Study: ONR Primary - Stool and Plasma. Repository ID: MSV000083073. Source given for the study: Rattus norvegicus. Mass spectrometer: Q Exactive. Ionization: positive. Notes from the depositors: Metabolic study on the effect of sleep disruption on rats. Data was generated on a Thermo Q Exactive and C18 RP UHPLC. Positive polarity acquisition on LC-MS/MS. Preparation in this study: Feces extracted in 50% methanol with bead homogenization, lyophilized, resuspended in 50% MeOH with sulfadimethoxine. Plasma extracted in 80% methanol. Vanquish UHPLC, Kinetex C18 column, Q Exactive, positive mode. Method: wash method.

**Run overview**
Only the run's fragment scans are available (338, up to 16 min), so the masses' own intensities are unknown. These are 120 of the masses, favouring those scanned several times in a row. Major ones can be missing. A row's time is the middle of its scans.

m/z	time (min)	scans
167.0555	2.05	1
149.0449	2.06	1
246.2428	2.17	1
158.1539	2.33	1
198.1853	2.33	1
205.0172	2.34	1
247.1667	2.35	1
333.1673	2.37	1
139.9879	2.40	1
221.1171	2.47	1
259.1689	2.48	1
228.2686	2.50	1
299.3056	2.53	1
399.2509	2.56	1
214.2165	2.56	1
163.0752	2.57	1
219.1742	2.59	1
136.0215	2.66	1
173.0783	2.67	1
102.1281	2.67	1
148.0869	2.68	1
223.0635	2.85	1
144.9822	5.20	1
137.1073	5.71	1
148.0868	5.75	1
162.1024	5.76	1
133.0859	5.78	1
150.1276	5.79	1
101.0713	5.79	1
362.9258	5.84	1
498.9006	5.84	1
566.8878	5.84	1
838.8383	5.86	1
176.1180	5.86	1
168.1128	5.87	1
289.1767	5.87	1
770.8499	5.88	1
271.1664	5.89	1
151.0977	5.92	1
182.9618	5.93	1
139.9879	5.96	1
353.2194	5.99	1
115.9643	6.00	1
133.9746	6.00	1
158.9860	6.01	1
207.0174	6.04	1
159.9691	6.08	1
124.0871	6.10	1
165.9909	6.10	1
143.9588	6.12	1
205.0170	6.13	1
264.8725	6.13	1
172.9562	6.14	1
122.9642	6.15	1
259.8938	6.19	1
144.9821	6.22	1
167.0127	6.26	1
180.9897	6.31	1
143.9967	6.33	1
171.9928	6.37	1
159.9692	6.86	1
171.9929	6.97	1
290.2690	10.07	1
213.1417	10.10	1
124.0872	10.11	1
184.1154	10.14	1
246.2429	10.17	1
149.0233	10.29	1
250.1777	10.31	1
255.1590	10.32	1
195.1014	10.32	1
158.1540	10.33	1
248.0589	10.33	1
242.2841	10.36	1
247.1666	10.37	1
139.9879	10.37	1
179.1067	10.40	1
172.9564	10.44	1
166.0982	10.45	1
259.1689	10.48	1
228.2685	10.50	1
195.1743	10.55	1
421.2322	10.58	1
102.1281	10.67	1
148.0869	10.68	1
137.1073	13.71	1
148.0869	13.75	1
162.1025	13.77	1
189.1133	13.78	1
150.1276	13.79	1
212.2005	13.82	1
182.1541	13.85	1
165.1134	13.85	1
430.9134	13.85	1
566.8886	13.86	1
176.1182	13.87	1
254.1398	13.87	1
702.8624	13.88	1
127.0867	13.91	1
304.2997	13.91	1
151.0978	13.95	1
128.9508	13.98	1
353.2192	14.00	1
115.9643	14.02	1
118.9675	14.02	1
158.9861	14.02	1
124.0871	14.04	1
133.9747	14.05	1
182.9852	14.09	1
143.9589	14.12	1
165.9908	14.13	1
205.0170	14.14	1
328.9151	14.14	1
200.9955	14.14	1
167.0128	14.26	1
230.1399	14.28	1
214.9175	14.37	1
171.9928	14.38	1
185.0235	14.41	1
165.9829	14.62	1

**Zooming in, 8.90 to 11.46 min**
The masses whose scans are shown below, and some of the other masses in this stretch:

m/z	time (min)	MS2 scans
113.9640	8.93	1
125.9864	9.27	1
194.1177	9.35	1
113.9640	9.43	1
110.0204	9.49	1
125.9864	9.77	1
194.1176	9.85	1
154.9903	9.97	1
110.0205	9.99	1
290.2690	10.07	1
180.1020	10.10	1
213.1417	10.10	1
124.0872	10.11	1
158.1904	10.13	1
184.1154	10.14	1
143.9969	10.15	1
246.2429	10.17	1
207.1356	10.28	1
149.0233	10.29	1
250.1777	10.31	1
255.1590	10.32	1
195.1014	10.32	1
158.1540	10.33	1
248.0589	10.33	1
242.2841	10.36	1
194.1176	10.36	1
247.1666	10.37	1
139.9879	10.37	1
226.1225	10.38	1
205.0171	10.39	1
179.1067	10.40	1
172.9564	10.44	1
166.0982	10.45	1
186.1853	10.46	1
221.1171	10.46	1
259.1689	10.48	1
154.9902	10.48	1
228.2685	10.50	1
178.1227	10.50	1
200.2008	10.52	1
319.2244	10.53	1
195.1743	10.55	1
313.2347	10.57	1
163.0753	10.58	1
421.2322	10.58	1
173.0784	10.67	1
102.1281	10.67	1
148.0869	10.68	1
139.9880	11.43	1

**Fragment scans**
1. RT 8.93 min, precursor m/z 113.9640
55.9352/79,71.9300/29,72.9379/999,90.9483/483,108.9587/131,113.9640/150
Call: Reads as inorganic or metal-containing ion. Confidence 0.80.

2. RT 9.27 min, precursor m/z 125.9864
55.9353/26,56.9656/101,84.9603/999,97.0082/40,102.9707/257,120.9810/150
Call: Probably not a sample metabolite as such: calcium adduct ion, CaC3H4NO2+. Confidence 0.65.

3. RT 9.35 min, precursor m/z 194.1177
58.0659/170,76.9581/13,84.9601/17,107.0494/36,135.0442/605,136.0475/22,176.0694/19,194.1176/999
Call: [M]+ of C11H16NO2; a weak lead is (4-carboxyphenyl)methyl-trimethylazanium, C[N+](C)(C)Cc1ccc(C(=O)O)cc1 or something close to it. Confidence 0.52.
Peaks:
  m/z 194.1176 precursor
  m/z 135.0442 C8H7O2+ (C3H9N lost)
  m/z 107.0494 C7H7O+ (C4H9NO lost)
  m/z 58.0659 C3H8N+
Possible structures for C11H16NO2 [M]+ (probability):
  (4-carboxyphenyl)methyl-trimethylazanium, C[N+](C)(C)Cc1ccc(C(=O)O)cc1 0.35
  (3-carboxyphenyl)methyl-trimethylazanium, C[N+](C)(C)Cc1cccc(C(=O)O)c1 0.06
  none of these 0.59

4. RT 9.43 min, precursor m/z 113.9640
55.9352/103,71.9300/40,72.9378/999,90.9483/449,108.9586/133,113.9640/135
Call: Reads as inorganic or metal-containing ion. Confidence 0.80.

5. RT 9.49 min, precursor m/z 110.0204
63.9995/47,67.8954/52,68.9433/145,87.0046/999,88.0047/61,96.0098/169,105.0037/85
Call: Reads as inorganic or metal-containing ion. Confidence 0.92.

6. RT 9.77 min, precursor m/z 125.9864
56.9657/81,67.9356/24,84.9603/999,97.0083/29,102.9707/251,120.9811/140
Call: Probably not a sample metabolite as such: calcium adduct ion, CaC3H4NO2+. Confidence 0.65.

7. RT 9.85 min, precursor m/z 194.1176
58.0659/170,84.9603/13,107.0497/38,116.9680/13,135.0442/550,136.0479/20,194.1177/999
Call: [M]+ of C11H16NO2; a weak lead is (4-carboxyphenyl)methyl-trimethylazanium, C[N+](C)(C)Cc1ccc(C(=O)O)cc1 or something close to it. Confidence 0.52.
Peaks:
  m/z 194.1177 precursor
  m/z 135.0442 C8H7O2+ (C3H9N lost)
  m/z 107.0497 C7H7O+ (C4H9NO lost)
  m/z 58.0659 C3H8N+
Possible structures for C11H16NO2 [M]+ (probability):
  (4-carboxyphenyl)methyl-trimethylazanium, C[N+](C)(C)Cc1ccc(C(=O)O)cc1 0.35
  (3-carboxyphenyl)methyl-trimethylazanium, C[N+](C)(C)Cc1cccc(C(=O)O)c1 0.06
  none of these 0.59

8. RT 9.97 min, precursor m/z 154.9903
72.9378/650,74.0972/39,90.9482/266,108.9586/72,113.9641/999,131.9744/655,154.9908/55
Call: Reads as inorganic or metal-containing ion. Confidence 0.80.

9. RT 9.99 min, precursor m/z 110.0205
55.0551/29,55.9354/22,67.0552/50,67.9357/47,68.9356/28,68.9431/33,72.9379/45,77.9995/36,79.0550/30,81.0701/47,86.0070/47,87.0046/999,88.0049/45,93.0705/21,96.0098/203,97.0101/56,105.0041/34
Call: Reads as inorganic or metal-containing ion. This scan alone may not settle the call. Confidence 0.90.

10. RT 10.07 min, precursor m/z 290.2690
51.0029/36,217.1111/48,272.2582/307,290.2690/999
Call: Ion C16H36NO3+, likely [M+H]+ of C16H35NO3; structure open. Confidence 0.73.
Peaks:
  m/z 290.2690 precursor
  m/z 272.2582 C16H34NO2+ (H2O lost)

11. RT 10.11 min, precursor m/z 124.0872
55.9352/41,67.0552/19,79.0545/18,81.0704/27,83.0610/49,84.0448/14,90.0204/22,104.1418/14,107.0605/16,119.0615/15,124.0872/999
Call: Ion formula C6H10N3+; adduct and structure open.

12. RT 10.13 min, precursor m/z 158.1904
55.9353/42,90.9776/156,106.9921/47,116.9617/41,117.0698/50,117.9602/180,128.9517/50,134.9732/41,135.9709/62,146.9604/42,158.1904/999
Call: Best ion formula, uncertain: C10H24N+.

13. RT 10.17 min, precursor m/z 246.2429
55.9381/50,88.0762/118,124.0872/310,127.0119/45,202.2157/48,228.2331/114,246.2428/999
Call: Ion formula C14H32NO2+; adduct and structure open.

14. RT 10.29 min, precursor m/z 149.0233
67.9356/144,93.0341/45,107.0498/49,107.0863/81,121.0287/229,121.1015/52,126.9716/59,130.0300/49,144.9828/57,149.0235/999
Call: Best ion formula, uncertain: C8H5O3+.

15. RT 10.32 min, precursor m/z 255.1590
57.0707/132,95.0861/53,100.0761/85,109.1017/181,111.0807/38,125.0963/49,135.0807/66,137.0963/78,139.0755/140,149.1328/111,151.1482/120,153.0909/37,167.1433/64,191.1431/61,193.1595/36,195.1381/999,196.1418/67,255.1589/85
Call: Ion C14H23O4+, likely [M+H]+ of C14H22O4; structure open. Confidence 0.90.
Peaks:
  m/z 255.1589 precursor
  m/z 195.1381 C12H19O2+ (C2H4O2 lost)
  m/z 191.1431 C13H19O+ (CH2O2 + H2O lost)
  m/z 167.1433 C11H19O+ (C3H4O3 lost)
  m/z 151.1482 C11H19+
  m/z 149.1328 C11H17+
  m/z 139.0755 C8H11O2+
  m/z 137.0963 C9H13O+
  m/z 135.0807 C9H11O+
  m/z 125.0963 C8H13O+
  m/z 109.1017 C8H13+
  m/z 95.0861 C7H11+
  m/z 57.0707 C4H9+

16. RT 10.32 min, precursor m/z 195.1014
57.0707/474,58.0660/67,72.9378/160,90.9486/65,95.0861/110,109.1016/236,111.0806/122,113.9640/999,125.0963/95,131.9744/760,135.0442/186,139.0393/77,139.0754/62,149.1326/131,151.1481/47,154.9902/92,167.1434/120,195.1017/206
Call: Ion C11H15O3+, likely [M+H]+ of C11H14O3; structure open. Some main peaks are unassigned, so the spectrum may be mixed.

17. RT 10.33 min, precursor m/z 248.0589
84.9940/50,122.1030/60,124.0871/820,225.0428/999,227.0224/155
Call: Reads as siloxane background ion. Confidence 0.95.

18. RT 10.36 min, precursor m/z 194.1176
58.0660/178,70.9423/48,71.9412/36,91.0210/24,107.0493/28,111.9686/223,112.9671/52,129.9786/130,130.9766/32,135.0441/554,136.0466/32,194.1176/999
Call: Ion C11H16NO2+, likely [M]+ of C11H16NO2; structure open. Confidence 0.72.
Peaks:
  m/z 194.1176 precursor
  m/z 135.0441 C8H7O2+ (C3H9N lost)
  m/z 107.0493 C7H7O+ (C4H9NO lost)
  m/z 58.0660 C3H8N+
Possible structures for C11H16NO2 [M]+ (probability):
  (4-carboxyphenyl)methyl-trimethylazanium, C[N+](C)(C)Cc1ccc(C(=O)O)cc1 0.32
  none of these 0.68

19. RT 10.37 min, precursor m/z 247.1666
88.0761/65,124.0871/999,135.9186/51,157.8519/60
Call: Ion formula C12H19N6+; adduct and structure open. This scan alone may not settle the call. Confidence 0.97.
Peaks:
  m/z 124.0871 C6H10N3+

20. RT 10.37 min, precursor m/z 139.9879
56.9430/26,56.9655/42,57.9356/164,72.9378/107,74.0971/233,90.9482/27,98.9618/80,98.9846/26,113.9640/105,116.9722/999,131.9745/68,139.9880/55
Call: Reads as inorganic or metal-containing ion. Confidence 0.80.

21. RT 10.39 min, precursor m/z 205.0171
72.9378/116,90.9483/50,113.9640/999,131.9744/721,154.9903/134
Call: Reads as inorganic or metal-containing ion. Confidence 0.80.

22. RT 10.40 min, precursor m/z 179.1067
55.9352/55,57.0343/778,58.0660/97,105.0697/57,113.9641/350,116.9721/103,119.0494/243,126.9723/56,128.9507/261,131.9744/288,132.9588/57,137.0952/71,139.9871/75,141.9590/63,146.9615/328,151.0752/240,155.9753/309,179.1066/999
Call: Ion C11H15O2+, likely [M+H]+ of C11H14O2; structure open.

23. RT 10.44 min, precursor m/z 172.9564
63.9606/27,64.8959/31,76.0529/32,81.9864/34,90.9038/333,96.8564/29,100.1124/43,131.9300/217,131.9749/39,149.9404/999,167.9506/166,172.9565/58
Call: Reads as inorganic or metal-containing ion. Confidence 0.80.

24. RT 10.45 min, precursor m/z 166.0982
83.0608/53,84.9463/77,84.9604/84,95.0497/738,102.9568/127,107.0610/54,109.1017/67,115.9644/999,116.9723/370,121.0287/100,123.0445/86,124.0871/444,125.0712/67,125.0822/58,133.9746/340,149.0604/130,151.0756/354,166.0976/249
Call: Ion C8H12N3O+, likely [M+H]+ of C8H11N3O; structure open. Some main peaks are unassigned, so the spectrum may be mixed.

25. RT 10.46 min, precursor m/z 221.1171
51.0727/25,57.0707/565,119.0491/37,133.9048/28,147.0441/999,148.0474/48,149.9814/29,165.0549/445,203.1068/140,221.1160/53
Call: [M+H]+ of C13H16O3; a weak lead is 3-(3-tert-butyl-4-hydroxyphenyl)prop-2-enoic acid, CC(C)(C)c1cc(C=CC(=O)O)ccc1O or something close to it. Confidence 0.50.
Peaks:
  m/z 221.1160 precursor
  m/z 203.1068 C13H15O2+ (H2O lost)
  m/z 165.0549 C9H9O3+ (C4H8 lost)
  m/z 147.0441 C9H7O2+ (C4H10O lost)
  m/z 57.0707 C4H9+
Possible structures for C13H16O3 [M+H]+ (probability):
  3-(3-tert-butyl-4-hydroxyphenyl)prop-2-enoic acid, CC(C)(C)c1cc(C=CC(=O)O)ccc1O 0.29
  3-(4-butoxyphenyl)prop-2-enoic acid, CCCCOc1ccc(C=CC(=O)O)cc1 0.06
  3-(5-tert-butyl-2-hydroxyphenyl)prop-2-enoic acid, CC(C)(C)c1ccc(O)c(C=CC(=O)O)c1 0.05
  3-[4-(2-methylpropoxy)phenyl]prop-2-enoic acid, CC(C)COc1ccc(C=CC(=O)O)cc1 0.04
  none of these 0.56

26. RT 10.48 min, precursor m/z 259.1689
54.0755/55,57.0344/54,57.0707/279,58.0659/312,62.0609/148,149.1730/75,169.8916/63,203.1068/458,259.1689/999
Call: Best ion formula, uncertain: C17H23O2+. This ion alone may not settle the call. Confidence 0.70.
Peaks:
  m/z 259.1689 precursor
  m/z 203.1068 C13H15O2+ (C4H8 lost)
  m/z 57.0707 C4H9+
  m/z 57.0344 C3H5O+

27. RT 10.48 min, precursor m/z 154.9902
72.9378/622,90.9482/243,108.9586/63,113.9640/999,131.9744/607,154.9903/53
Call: Reads as inorganic or metal-containing ion. Confidence 0.80.

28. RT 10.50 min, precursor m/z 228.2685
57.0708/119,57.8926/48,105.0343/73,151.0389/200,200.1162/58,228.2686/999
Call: Ion formula C15H34N+; adduct and structure open.

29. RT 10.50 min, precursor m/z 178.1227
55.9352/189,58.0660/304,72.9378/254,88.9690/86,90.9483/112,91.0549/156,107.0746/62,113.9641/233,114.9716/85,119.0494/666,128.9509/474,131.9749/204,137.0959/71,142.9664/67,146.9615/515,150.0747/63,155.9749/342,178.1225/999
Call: Ion formula C11H16NO+; adduct and structure open. Some main peaks are unassigned, so the spectrum may be mixed.

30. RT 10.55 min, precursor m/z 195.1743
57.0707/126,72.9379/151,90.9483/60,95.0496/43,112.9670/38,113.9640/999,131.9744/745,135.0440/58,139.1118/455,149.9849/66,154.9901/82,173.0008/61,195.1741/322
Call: Ion formula C13H23O+; adduct and structure open. This scan alone may not settle the call. Some main peaks are unassigned, so the spectrum may be mixed.

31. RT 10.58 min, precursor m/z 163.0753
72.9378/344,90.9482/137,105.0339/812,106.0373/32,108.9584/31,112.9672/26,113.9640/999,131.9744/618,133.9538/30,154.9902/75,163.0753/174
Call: Ion formula C10H11O2+; adduct and structure open. Some main peaks are unassigned, so the spectrum may be mixed.

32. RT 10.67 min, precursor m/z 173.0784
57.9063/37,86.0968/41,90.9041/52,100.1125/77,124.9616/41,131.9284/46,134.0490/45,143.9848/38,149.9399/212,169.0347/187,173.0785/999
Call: No confident match or formula.

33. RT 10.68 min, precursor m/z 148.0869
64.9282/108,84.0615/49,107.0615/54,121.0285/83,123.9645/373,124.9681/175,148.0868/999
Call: Best ion formula, uncertain: C8H10N3+. This scan alone may not settle the call.

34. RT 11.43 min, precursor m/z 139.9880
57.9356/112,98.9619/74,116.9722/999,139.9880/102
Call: Reads as inorganic or metal-containing ion. Confidence 0.80.

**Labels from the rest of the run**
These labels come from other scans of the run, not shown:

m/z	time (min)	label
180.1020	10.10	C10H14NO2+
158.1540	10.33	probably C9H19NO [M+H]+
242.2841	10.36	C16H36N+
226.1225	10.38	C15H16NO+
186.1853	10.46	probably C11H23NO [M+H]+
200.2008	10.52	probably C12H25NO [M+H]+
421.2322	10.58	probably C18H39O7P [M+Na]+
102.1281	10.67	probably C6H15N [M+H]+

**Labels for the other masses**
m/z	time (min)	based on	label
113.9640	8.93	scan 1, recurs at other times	probably an inorganic or metal-containing ion (perhaps background, or a peak's tail)
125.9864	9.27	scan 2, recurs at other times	probably a calcium adduct ion (perhaps background, or a peak's tail)
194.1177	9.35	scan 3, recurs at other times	tentatively (4-carboxyphenyl)methyl-trimethylazanium or an isomer, C11H16NO2 [M]+, usually a lab contaminant (perhaps background, or a peak's tail)
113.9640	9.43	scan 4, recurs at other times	probably an inorganic or metal-containing ion (perhaps background, or a peak's tail)
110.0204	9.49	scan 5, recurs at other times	probably an inorganic or metal-containing ion (perhaps background, or a peak's tail)
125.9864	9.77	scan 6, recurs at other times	probably a calcium adduct ion (perhaps background, or a peak's tail)
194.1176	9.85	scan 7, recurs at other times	tentatively (4-carboxyphenyl)methyl-trimethylazanium or an isomer, C11H16NO2 [M]+, usually a lab contaminant (perhaps background, or a peak's tail)
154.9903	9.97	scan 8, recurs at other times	probably an inorganic or metal-containing ion (perhaps background, or a peak's tail)
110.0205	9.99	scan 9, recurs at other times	probably an inorganic or metal-containing ion (perhaps background, or a peak's tail)
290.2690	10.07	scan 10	probably C16H35NO3 [M+H]+
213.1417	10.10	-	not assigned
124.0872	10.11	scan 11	probably C6H10N3+
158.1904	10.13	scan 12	tentatively C10H24N+
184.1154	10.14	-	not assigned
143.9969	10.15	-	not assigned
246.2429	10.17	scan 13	probably C14H32NO2+
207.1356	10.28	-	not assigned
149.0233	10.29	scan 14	tentatively C8H5O3+
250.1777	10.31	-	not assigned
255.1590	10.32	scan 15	probably C14H22O4 [M+H]+
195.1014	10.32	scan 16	probably C11H14O3 [M+H]+ (the spectrum may be mixed)
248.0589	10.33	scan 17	probably a siloxane background ion
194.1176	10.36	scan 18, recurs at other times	probably C11H16NO2 [M]+ (perhaps background, or a peak's tail)
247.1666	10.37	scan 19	probably C12H19N6+
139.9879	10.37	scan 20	probably an inorganic or metal-containing ion
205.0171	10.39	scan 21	probably an inorganic or metal-containing ion
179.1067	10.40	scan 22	probably C11H14O2 [M+H]+
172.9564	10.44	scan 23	probably an inorganic or metal-containing ion
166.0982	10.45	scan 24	probably C8H11N3O [M+H]+ (the spectrum may be mixed)
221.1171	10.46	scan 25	tentatively 3-(3-tert-butyl-4-hydroxyphenyl)prop-2-enoic acid or an isomer, C13H16O3 [M+H]+, usually a lab contaminant
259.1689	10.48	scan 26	tentatively C17H23O2+
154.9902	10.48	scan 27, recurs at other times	probably an inorganic or metal-containing ion (perhaps background, or a peak's tail)
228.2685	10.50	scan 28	probably C15H34N+
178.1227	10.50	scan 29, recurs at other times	probably C11H16NO+ (the spectrum may be mixed) (perhaps background, or a peak's tail)
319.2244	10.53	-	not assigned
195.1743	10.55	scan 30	probably C13H23O+ (the spectrum may be mixed)
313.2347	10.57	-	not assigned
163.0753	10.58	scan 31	probably C10H11O2+ (the spectrum may be mixed)
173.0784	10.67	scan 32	not assigned
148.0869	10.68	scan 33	tentatively C8H10N3+
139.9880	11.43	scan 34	probably an inorganic or metal-containing ion